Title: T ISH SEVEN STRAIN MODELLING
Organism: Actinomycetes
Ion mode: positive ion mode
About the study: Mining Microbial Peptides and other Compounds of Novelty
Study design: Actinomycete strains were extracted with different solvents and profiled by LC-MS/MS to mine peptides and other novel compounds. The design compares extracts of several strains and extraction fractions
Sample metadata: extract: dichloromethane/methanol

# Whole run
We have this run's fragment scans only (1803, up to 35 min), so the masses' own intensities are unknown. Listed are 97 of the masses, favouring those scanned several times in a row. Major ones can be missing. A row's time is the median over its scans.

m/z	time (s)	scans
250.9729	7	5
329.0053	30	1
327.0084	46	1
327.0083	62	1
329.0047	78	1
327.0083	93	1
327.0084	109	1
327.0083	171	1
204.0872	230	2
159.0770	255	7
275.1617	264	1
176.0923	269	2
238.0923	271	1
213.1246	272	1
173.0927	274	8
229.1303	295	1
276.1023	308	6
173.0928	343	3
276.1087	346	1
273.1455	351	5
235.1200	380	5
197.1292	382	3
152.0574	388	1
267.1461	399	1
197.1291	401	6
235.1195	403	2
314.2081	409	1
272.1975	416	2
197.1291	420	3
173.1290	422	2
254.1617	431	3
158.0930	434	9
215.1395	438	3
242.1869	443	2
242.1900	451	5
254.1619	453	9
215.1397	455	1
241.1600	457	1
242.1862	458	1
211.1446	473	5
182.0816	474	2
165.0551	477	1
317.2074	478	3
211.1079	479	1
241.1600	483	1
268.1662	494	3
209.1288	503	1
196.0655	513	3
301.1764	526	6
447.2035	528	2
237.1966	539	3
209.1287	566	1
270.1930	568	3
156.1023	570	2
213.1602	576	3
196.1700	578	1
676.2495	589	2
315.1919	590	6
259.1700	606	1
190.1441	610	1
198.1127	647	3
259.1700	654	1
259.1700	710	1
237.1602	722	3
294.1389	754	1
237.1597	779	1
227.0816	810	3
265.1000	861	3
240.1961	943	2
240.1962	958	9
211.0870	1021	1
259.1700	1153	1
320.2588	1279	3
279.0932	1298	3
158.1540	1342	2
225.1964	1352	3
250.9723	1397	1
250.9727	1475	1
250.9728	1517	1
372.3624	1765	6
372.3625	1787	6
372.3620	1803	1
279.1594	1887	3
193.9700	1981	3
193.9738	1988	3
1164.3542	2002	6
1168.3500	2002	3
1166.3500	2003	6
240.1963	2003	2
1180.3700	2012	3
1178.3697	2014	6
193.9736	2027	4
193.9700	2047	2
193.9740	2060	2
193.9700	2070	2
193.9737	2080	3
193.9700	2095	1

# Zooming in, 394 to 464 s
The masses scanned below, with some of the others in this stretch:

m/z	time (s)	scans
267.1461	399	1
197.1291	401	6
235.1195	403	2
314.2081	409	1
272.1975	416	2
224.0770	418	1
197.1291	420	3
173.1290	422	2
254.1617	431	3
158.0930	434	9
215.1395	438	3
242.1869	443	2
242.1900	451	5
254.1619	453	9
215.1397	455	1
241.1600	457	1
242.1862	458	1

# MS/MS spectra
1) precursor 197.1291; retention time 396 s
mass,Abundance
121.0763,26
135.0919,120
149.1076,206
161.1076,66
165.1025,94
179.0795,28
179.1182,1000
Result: C10H17N2O2+; most likely C10H16N2O2 as [M+H]+. No structure assigned.
Chance of each structure for C10H16N2O2 [M+H]+:
  2-[6-ethyl-5-(2-hydroxyethyl)pyrazin-2-yl]ethanol, CCc1nc(CCO)cnc1CCO: 18%
  none of these: 82%
Annotated peaks:
  135.0919: C8H11N2+ (loss of C2H6O2)
  149.1076: C9H13N2+ (loss of CH4O2)
  161.1076: C10H13N2+ (loss of 2 H2O)
  165.1025: C9H13N2O+ (loss of CH4O)
  179.1182: C10H15N2O+ (loss of H2O)

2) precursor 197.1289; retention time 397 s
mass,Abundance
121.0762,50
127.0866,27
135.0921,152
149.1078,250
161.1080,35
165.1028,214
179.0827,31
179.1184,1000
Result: C10H17N2O2+; most likely C10H16N2O2 as [M+H]+. No structure assigned. This scan alone may not settle the call.
Chance of each structure for C10H16N2O2 [M+H]+:
  2-[6-ethyl-5-(2-hydroxyethyl)pyrazin-2-yl]ethanol, CCc1nc(CCO)cnc1CCO: 17%
  none of these: 83%
Annotated peaks:
  121.0762: C7H9N2+ (loss of C3H8O2)
  135.0921: C8H11N2+ (loss of C2H6O2)
  149.1078: C9H13N2+ (loss of CH4O2)
  165.1028: C9H13N2O+ (loss of CH4O)
  179.1184: C10H15N2O+ (loss of H2O)

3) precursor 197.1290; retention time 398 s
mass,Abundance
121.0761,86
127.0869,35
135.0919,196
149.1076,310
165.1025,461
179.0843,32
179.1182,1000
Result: C10H17N2O2+; most likely C10H16N2O2 as [M+H]+. No structure assigned. This scan alone may not settle the call.
Chance of each structure for C10H16N2O2 [M+H]+:
  2-[6-ethyl-5-(2-hydroxyethyl)pyrazin-2-yl]ethanol, CCc1nc(CCO)cnc1CCO: 17%
  none of these: 83%
Annotated peaks:
  121.0761: C7H9N2+ (loss of C3H8O2)
  135.0919: C8H11N2+ (loss of C2H6O2)
  149.1076: C9H13N2+ (loss of CH4O2)
  165.1025: C9H13N2O+ (loss of CH4O)
  179.1182: C10H15N2O+ (loss of H2O)

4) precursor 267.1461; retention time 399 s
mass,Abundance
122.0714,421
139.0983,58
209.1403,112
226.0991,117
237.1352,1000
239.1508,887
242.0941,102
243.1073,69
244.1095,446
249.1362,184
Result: Losses from the precursor: H2O to 249.1362, CO to 239.1508, CH2O to 237.1352. No confident formula. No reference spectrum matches.

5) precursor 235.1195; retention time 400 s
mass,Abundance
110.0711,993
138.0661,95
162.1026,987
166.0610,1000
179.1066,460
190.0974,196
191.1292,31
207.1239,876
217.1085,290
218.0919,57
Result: C11H14N4O2, [M+H]+: Cyclo(his-pro) or an isomer (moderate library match). O=C1NC(Cc2cnc[nH]2)C(=O)N2CCCC12.
Annotated peaks:
  110.0711: C5H8N3+
  138.0661: C6H8N3O+ (loss of C5H7NO)
  162.1026: C9H12N3+ (loss of C2H3NO2)
  166.0610: C7H8N3O2+ (loss of C4H7N)
  190.0974: C10H12N3O+ (loss of CH3NO)
  207.1239: C10H15N4O+ (loss of CO)
  217.1085: C11H13N4O+ (loss of H2O)

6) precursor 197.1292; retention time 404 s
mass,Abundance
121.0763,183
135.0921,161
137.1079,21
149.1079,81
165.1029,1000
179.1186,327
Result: Composition C10H17N2O2+; not identified further. This scan alone may not settle the call.
Annotated peaks:
  121.0763: C7H9N2+ (loss of C3H8O2)
  135.0921: C8H11N2+ (loss of C2H6O2)
  149.1079: C9H13N2+ (loss of CH4O2)
  165.1029: C9H13N2O+ (loss of CH4O)
  179.1186: C10H15N2O+ (loss of H2O)

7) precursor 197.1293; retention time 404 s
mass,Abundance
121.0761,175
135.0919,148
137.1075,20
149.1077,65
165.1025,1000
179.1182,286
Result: C10H17N2O2+; most likely C10H16N2O2 as [M+H]+. No structure assigned. This scan alone may not settle the call.
Chance of each structure for C10H16N2O2 [M+H]+:
  2-[6-ethyl-5-(2-hydroxyethyl)pyrazin-2-yl]ethanol, CCc1nc(CCO)cnc1CCO: 15%
  none of these: 85%
Annotated peaks:
  121.0761: C7H9N2+ (loss of C3H8O2)
  135.0919: C8H11N2+ (loss of C2H6O2)
  149.1077: C9H13N2+ (loss of CH4O2)
  165.1025: C9H13N2O+ (loss of CH4O)
  179.1182: C10H15N2O+ (loss of H2O)

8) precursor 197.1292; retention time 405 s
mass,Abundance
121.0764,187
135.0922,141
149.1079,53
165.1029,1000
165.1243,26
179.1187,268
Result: C10H17N2O2+; most likely C10H16N2O2 as [M+H]+. No structure assigned. This scan alone may not settle the call.
Chance of each structure for C10H16N2O2 [M+H]+:
  2-[6-ethyl-5-(2-hydroxyethyl)pyrazin-2-yl]ethanol, CCc1nc(CCO)cnc1CCO: 15%
  none of these: 85%
Annotated peaks:
  121.0764: C7H9N2+ (loss of C3H8O2)
  135.0922: C8H11N2+ (loss of C2H6O2)
  149.1079: C9H13N2+ (loss of CH4O2)
  165.1029: C9H13N2O+ (loss of CH4O)
  179.1187: C10H15N2O+ (loss of H2O)

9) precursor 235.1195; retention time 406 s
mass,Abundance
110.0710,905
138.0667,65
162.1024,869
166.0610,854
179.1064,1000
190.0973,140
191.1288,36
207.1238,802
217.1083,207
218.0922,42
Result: [M+H]+ of C11H14N4O2; best candidate, uncertain: Cyclo(his-pro), O=C1C(Cc2cnc[nH]2)N=C(O)C2CCCN12. Class: Carboxylic acids and derivatives.
Chance of each structure:
  Cyclo(his-pro), O=C1C(Cc2cnc[nH]2)N=C(O)C2CCCN12 as [M+H]+: 58%
  Pro-His, O=C(O)C(Cc1cnc[nH]1)NC(=O)C1CCCN1 as [M+H-H2O]+: 5%
  none of these: 37%
Annotated peaks:
  110.0710: C5H8N3+
  138.0667: C6H8N3O+ (loss of C5H7NO)
  162.1024: C9H12N3+ (loss of C2H3NO2)
  166.0610: C7H8N3O2+ (loss of C4H7N)
  190.0973: C10H12N3O+ (loss of CH3NO)
  207.1238: C10H15N4O+ (loss of CO)
  217.1083: C11H13N4O+ (loss of H2O)
  218.0922: C11H12N3O2+ (loss of NH3)

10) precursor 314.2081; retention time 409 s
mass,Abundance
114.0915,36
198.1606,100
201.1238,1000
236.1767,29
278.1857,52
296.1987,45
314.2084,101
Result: Candidate ion formulas, none certain: C15H28N3O4+ 0.21. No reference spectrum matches.

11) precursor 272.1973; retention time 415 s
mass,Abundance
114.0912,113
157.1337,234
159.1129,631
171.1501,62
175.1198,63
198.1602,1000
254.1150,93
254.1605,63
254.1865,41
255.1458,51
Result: Candidate ion formulas, none certain: C13H26N3O3+ 0.86. Top candidate: [M+H]+ of C13H25N3O3. If C13H26N3O3+: assigned ions: 254.1865 C13H24N3O2+, 198.1602 C10H20N3O+, 171.1501 C9H19N2O+, 159.1129 C7H15N2O2+, 157.1337 C8H17N2O+, 114.0912 C6H12NO+. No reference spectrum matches.

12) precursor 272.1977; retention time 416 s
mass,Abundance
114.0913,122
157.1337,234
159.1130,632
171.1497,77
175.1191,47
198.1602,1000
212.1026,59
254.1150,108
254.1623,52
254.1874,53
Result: Candidate ion formulas, none certain: C13H26N3O3+ 0.72. Top candidate: [M+H]+ of C13H25N3O3. If C13H26N3O3+: assigned ions: 254.1874 C13H24N3O2+, 198.1602 C10H20N3O+, 171.1497 C9H19N2O+, 159.1130 C7H15N2O2+, 157.1337 C8H17N2O+, 114.0913 C6H12NO+. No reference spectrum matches.

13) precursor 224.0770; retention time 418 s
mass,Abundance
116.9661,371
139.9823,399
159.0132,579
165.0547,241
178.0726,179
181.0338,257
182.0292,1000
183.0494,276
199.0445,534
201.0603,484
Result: Losses from the precursor: C3H6 to 182.0292, CH2O2 to 178.0726. No confident formula. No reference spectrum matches.

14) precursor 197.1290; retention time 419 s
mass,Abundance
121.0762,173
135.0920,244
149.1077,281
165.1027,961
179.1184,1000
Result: C10H17N2O2+ fits the precursor's mass; [M+H]+ of C10H16N2O2. Structure not assigned.
Annotated peaks:
  121.0762: C7H9N2+ (loss of C3H8O2)
  135.0920: C8H11N2+ (loss of C2H6O2)
  149.1077: C9H13N2+ (loss of CH4O2)
  165.1027: C9H13N2O+ (loss of CH4O)
  179.1184: C10H15N2O+ (loss of H2O)

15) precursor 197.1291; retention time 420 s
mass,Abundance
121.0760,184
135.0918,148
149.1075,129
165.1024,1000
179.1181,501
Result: Best formula C10H16N2O2 as [M+H]+; not identified further.
Annotated peaks:
  121.0760: C7H9N2+ (loss of C3H8O2)
  135.0918: C8H11N2+ (loss of C2H6O2)
  149.1075: C9H13N2+ (loss of CH4O2)
  165.1024: C9H13N2O+ (loss of CH4O)
  179.1181: C10H15N2O+ (loss of H2O)

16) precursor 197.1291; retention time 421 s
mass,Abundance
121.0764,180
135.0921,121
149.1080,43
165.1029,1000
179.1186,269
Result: Precursor ion composition C10H17N2O2+; no structure assigned.
Annotated peaks:
  121.0764: C7H9N2+ (loss of C3H8O2)
  135.0921: C8H11N2+ (loss of C2H6O2)
  149.1080: C9H13N2+ (loss of CH4O2)
  165.1029: C9H13N2O+ (loss of CH4O)
  179.1186: C10H15N2O+ (loss of H2O)

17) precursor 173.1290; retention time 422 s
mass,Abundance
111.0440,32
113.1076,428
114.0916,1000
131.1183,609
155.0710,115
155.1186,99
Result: [M+H]+ of C8H16N2O2, probably N-(4-acetamidobutyl)acetamide, CC(=O)NCCCCNC(C)=O. Class: Carboxylic acids and derivatives.
Chance of each structure for C8H16N2O2 [M+H]+:
  N-(4-acetamidobutyl)acetamide, CC(=O)NCCCCNC(C)=O: 75%
  none of these: 25%
Annotated peaks:
  113.1076: C6H13N2+ (loss of C2H4O2)
  114.0916: C6H12NO+ (loss of C2H5NO)
  131.1183: C6H15N2O+ (loss of C2H2O)
  155.1186: C8H15N2O+ (loss of H2O)

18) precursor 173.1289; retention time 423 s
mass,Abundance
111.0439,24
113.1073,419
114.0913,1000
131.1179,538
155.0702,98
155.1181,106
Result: [M+H]+ of C8H16N2O2, probably N-(4-acetamidobutyl)acetamide, CC(=O)NCCCCNC(C)=O. Class: Carboxylic acids and derivatives.
Chance of each structure for C8H16N2O2 [M+H]+:
  N-(4-acetamidobutyl)acetamide, CC(=O)NCCCCNC(C)=O: 75%
  none of these: 25%
Annotated peaks:
  113.1073: C6H13N2+ (loss of C2H4O2)
  114.0913: C6H12NO+ (loss of C2H5NO)
  131.1179: C6H15N2O+ (loss of C2H2O)
  155.1181: C8H15N2O+ (loss of H2O)

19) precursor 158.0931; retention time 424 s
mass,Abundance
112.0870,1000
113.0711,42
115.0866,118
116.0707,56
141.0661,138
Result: C6H12N3O2+; most likely C6H11N3O2 as [M+H]+. No structure assigned.
Chance of each structure for C6H11N3O2 [M+H]+:
  2-amino-5-(cyanoamino)pentanoic acid, N#CNCCCC(N)C(=O)O: 39%
  NC1=NCCCC(C(=O)O)N1: 10%
  none of these: 51%
Annotated peaks:
  112.0870: C5H10N3+ (loss of CH2O2)
  113.0711: C5H9N2O+ (loss of CH3NO)
  115.0866: C5H11N2O+ (loss of HNCO)
  116.0707: C5H10NO2+ (loss of CH2N2)
  141.0661: C6H9N2O2+ (loss of NH3)

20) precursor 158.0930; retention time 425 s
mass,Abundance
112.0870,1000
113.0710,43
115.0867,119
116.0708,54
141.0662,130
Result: C6H12N3O2+; most likely C6H11N3O2 as [M+H]+. No structure assigned.
Chance of each structure for C6H11N3O2 [M+H]+:
  2-amino-5-(cyanoamino)pentanoic acid, N#CNCCCC(N)C(=O)O: 39%
  NC1=NCCCC(C(=O)O)N1: 10%
  none of these: 51%
Annotated peaks:
  112.0870: C5H10N3+ (loss of CH2O2)
  113.0710: C5H9N2O+ (loss of CH3NO)
  115.0867: C5H11N2O+ (loss of HNCO)
  116.0708: C5H10NO2+ (loss of CH2N2)
  141.0662: C6H9N2O2+ (loss of NH3)

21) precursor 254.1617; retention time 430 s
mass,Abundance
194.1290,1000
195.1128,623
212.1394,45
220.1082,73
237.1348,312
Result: Tentatively Verpacamide A, NC(N)=NCCCC1NC(=O)C2CCCN2C1=O or a related isomer (C11H19N5O2, [M+H]+). Class: Carboxylic acids and derivatives.
Annotated peaks:
  194.1290: C10H16N3O+ (loss of CH4N2O)
  195.1128: C10H15N2O2+ (loss of CH5N3)
  212.1394: C10H18N3O2+ (loss of CH2N2)
  237.1348: C11H17N4O2+ (loss of NH3)

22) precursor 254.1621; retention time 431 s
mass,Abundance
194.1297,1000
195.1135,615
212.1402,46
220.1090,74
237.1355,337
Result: Tentatively Verpacamide A, NC(N)=NCCCC1NC(=O)C2CCCN2C1=O or a related isomer (C11H19N5O2, [M+H]+). Class: Carboxylic acids and derivatives.
Annotated peaks:
  194.1297: C10H16N3O+ (loss of CH4N2O)
  195.1135: C10H15N2O2+ (loss of CH5N3)
  212.1402: C10H18N3O2+ (loss of CH2N2)
  237.1355: C11H17N4O2+ (loss of NH3)

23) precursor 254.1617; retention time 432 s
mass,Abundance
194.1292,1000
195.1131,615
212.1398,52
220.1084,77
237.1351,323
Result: Tentatively Verpacamide A, NC(N)=NCCCC1NC(=O)C2CCCN2C1=O or a related isomer (C11H19N5O2, [M+H]+).
Annotated peaks:
  194.1292: C10H16N3O+ (loss of CH4N2O)
  195.1131: C10H15N2O2+ (loss of CH5N3)
  212.1398: C10H18N3O2+ (loss of CH2N2)
  237.1351: C11H17N4O2+ (loss of NH3)

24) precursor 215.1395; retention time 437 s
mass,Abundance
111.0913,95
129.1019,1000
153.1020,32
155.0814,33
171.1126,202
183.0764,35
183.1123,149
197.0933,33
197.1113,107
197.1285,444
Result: C10H19N2O3+; most likely C10H18N2O3 as [M+H]+. No structure assigned.
Annotated peaks:
  111.0913: C6H11N2+
  129.1019: C6H13N2O+ (loss of C4H6O2)
  171.1126: C8H15N2O2+ (loss of C2H4O)
  183.1123: C9H15N2O2+ (loss of CH4O)
  197.1285: C10H17N2O2+ (loss of H2O)

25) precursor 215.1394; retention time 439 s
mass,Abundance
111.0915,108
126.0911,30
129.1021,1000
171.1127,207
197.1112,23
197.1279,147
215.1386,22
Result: C10H19N2O3+; most likely C10H18N2O3 as [M+H]+. No structure assigned. Class: Carboxylic acids and derivatives.
Chance of each structure for C10H18N2O3 [M+H]+:
  CC(O)CC(=O)NC1CCCCNC1=O (in silico): 21%
  none of these: 79%
Annotated peaks:
  111.0915: C6H11N2+
  129.1021: C6H13N2O+ (loss of C4H6O2)
  171.1127: C8H15N2O2+ (loss of C2H4O)
  197.1279: C10H17N2O2+ (loss of H2O)
  215.1386: C10H19N2O3+ precursor

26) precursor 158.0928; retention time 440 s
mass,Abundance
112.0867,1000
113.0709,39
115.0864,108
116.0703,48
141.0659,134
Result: C6H12N3O2+; most likely C6H11N3O2 as [M+H]+. No structure assigned. Class: Carboxylic acids and derivatives.
Chance of each structure for C6H11N3O2 [M+H]+:
  2-amino-5-(cyanoamino)pentanoic acid, N#CNCCCC(N)C(=O)O: 39%
  NC1=NCCCC(C(=O)O)N1: 10%
  none of these: 51%
Annotated peaks:
  112.0867: C5H10N3+ (loss of CH2O2)
  115.0864: C5H11N2O+ (loss of HNCO)
  116.0703: C5H10NO2+ (loss of CH2N2)
  141.0659: C6H9N2O2+ (loss of NH3)

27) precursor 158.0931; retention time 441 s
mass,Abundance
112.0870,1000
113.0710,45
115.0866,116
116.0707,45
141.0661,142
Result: C6H12N3O2+; most likely C6H11N3O2 as [M+H]+. No structure assigned.
Chance of each structure for C6H11N3O2 [M+H]+:
  2-amino-5-(cyanoamino)pentanoic acid, N#CNCCCC(N)C(=O)O: 39%
  NC1=NCCCC(C(=O)O)N1: 10%
  none of these: 51%
Annotated peaks:
  112.0870: C5H10N3+ (loss of CH2O2)
  113.0710: C5H9N2O+ (loss of CH3NO)
  115.0866: C5H11N2O+ (loss of HNCO)
  116.0707: C5H10NO2+ (loss of CH2N2)
  141.0661: C6H9N2O2+ (loss of NH3)

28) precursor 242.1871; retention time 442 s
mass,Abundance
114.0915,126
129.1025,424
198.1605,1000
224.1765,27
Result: Candidate ion formulas, none certain: C12H24N3O2+ 0.75. Top candidate: [M+H]+ of C12H23N3O2. If C12H24N3O2+: fragments: 198.1605 C10H20N3O+, 129.1025 C6H13N2O+, 114.0915 C6H12NO+. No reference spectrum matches.

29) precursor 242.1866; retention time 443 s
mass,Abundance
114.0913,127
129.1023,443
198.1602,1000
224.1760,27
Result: Candidate ion formulas, none certain: C12H24N3O2+ 0.87. Top candidate: [M+H]+ of C12H23N3O2. If C12H24N3O2+: fragments: 198.1602 C10H20N3O+, 129.1023 C6H13N2O+, 114.0913 C6H12NO+. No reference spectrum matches.

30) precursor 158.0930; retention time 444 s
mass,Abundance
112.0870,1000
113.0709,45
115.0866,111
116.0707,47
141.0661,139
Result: C6H12N3O2+; most likely C6H11N3O2 as [M+H]+. No structure assigned. Class: Carboxylic acids and derivatives.
Chance of each structure for C6H11N3O2 [M+H]+:
  2-amino-5-(cyanoamino)pentanoic acid, N#CNCCCC(N)C(=O)O: 39%
  NC1=NCCCC(C(=O)O)N1: 10%
  none of these: 51%
Annotated peaks:
  112.0870: C5H10N3+ (loss of CH2O2)
  113.0709: C5H9N2O+ (loss of CH3NO)
  115.0866: C5H11N2O+ (loss of HNCO)
  116.0707: C5H10NO2+ (loss of CH2N2)
  141.0661: C6H9N2O2+ (loss of NH3)

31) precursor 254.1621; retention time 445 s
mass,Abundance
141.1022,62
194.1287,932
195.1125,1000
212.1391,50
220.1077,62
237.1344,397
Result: Tentatively Verpacamide A, NC(N)=NCCCC1NC(=O)C2CCCN2C1=O or a related isomer (C11H19N5O2, [M+H]+). Class: Carboxylic acids and derivatives.
Annotated peaks:
  141.1022: C7H13N2O+
  194.1287: C10H16N3O+ (loss of CH4N2O)
  195.1125: C10H15N2O2+ (loss of CH5N3)
  212.1391: C10H18N3O2+ (loss of CH2N2)
  237.1344: C11H17N4O2+ (loss of NH3)

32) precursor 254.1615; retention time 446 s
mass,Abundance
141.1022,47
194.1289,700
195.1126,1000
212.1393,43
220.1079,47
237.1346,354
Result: Tentatively Verpacamide A, NC(N)=NCCCC1NC(=O)C2CCCN2C1=O or a related isomer (C11H19N5O2, [M+H]+).
Annotated peaks:
  141.1022: C7H13N2O+
  194.1289: C10H16N3O+ (loss of CH4N2O)
  195.1126: C10H15N2O2+ (loss of CH5N3)
  212.1393: C10H18N3O2+ (loss of CH2N2)
  237.1346: C11H17N4O2+ (loss of NH3)

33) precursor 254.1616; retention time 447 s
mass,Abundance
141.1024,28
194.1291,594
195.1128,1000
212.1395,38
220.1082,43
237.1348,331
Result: Tentatively Verpacamide A, NC(N)=NCCCC1NC(=O)C2CCCN2C1=O or a related isomer (C11H19N5O2, [M+H]+).
Annotated peaks:
  194.1291: C10H16N3O+ (loss of CH4N2O)
  195.1128: C10H15N2O2+ (loss of CH5N3)
  237.1348: C11H17N4O2+ (loss of NH3)

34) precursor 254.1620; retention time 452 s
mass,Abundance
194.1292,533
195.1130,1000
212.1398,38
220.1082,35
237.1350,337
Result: Tentatively Verpacamide A, NC(N)=NCCCC1NC(=O)C2CCCN2C1=O or a related isomer (C11H19N5O2, [M+H]+). Class: Carboxylic acids and derivatives.
Annotated peaks:
  194.1292: C10H16N3O+ (loss of CH4N2O)
  195.1130: C10H15N2O2+ (loss of CH5N3)
  237.1350: C11H17N4O2+ (loss of NH3)

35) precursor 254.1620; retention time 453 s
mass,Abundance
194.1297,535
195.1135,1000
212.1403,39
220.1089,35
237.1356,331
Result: Tentatively Verpacamide A, NC(N)=NCCCC1NC(=O)C2CCCN2C1=O or a related isomer (C11H19N5O2, [M+H]+). Class: Carboxylic acids and derivatives.
Annotated peaks:
  194.1297: C10H16N3O+ (loss of CH4N2O)
  195.1135: C10H15N2O2+ (loss of CH5N3)
  237.1356: C11H17N4O2+ (loss of NH3)

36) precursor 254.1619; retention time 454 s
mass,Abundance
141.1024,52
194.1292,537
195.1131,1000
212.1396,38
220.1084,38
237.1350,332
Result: Tentatively Verpacamide A, NC(N)=NCCCC1NC(=O)C2CCCN2C1=O or a related isomer (C11H19N5O2, [M+H]+).
Annotated peaks:
  141.1024: C7H13N2O+
  194.1292: C10H16N3O+ (loss of CH4N2O)
  195.1131: C10H15N2O2+ (loss of CH5N3)
  237.1350: C11H17N4O2+ (loss of NH3)

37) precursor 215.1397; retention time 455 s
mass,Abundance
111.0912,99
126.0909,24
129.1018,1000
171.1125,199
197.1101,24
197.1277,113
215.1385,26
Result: C10H19N2O3+; most likely C10H18N2O3 as [M+H]+. No structure assigned. Class: Carboxylic acids and derivatives.
Annotated peaks:
  111.0912: C6H11N2+
  129.1018: C6H13N2O+ (loss of C4H6O2)
  171.1125: C8H15N2O2+ (loss of C2H4O)
  197.1277: C10H17N2O2+ (loss of H2O)
  215.1385: C10H19N2O3+ precursor

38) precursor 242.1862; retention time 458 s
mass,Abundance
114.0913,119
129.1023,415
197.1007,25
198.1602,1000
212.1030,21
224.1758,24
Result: Candidate ion formulas, none certain: C12H24N3O2+ 0.86. Top candidate: [M+H]+ of C12H23N3O2. If C12H24N3O2+: peaks explained: 198.1602 C10H20N3O+, 129.1023 C6H13N2O+, 114.0913 C6H12NO+. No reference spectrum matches.

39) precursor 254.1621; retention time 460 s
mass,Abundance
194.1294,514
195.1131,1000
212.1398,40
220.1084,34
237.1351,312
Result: Tentatively Verpacamide A, NC(N)=NCCCC1NC(=O)C2CCCN2C1=O or a related isomer (C11H19N5O2, [M+H]+). Class: Carboxylic acids and derivatives.
Annotated peaks:
  194.1294: C10H16N3O+ (loss of CH4N2O)
  195.1131: C10H15N2O2+ (loss of CH5N3)
  237.1351: C11H17N4O2+ (loss of NH3)

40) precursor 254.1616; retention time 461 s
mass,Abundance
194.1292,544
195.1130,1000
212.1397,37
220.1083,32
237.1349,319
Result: Tentatively Verpacamide A, NC(N)=NCCCC1NC(=O)C2CCCN2C1=O or a related isomer (C11H19N5O2, [M+H]+). Class: Carboxylic acids and derivatives.
Annotated peaks:
  194.1292: C10H16N3O+ (loss of CH4N2O)
  195.1130: C10H15N2O2+ (loss of CH5N3)
  237.1349: C11H17N4O2+ (loss of NH3)

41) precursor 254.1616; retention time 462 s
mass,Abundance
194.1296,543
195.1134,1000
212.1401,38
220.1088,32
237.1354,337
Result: Tentatively Verpacamide A, NC(N)=NCCCC1NC(=O)C2CCCN2C1=O or a related isomer (C11H19N5O2, [M+H]+). Class: Carboxylic acids and derivatives.
Annotated peaks:
  194.1296: C10H16N3O+ (loss of CH4N2O)
  195.1134: C10H15N2O2+ (loss of CH5N3)
  237.1354: C11H17N4O2+ (loss of NH3)

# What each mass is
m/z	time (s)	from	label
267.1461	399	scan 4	unlabelled
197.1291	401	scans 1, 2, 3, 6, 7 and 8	probably C10H16N2O2 [M+H]+
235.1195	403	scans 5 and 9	tentatively Cyclo(his-pro) or an isomer, C11H14N4O2 [M+H]+
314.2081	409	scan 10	unlabelled
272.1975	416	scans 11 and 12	unlabelled
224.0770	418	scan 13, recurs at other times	unlabelled (perhaps background, or a peak's tail)
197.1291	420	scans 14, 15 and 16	probably C10H16N2O2 [M+H]+
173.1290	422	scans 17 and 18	likely N-(4-acetamidobutyl)acetamide, C8H16N2O2 [M+H]+
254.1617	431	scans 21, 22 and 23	tentatively Verpacamide A or an isomer, C11H19N5O2 [M+H]+
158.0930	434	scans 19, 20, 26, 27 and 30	probably C6H11N3O2 [M+H]+
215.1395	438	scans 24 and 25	probably C10H18N2O3 [M+H]+
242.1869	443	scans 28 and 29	unlabelled
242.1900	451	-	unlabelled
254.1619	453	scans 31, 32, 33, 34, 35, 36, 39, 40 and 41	tentatively Verpacamide A or an isomer, C11H19N5O2 [M+H]+
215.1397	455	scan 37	probably C10H18N2O3 [M+H]+
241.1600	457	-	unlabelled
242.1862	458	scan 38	unlabelled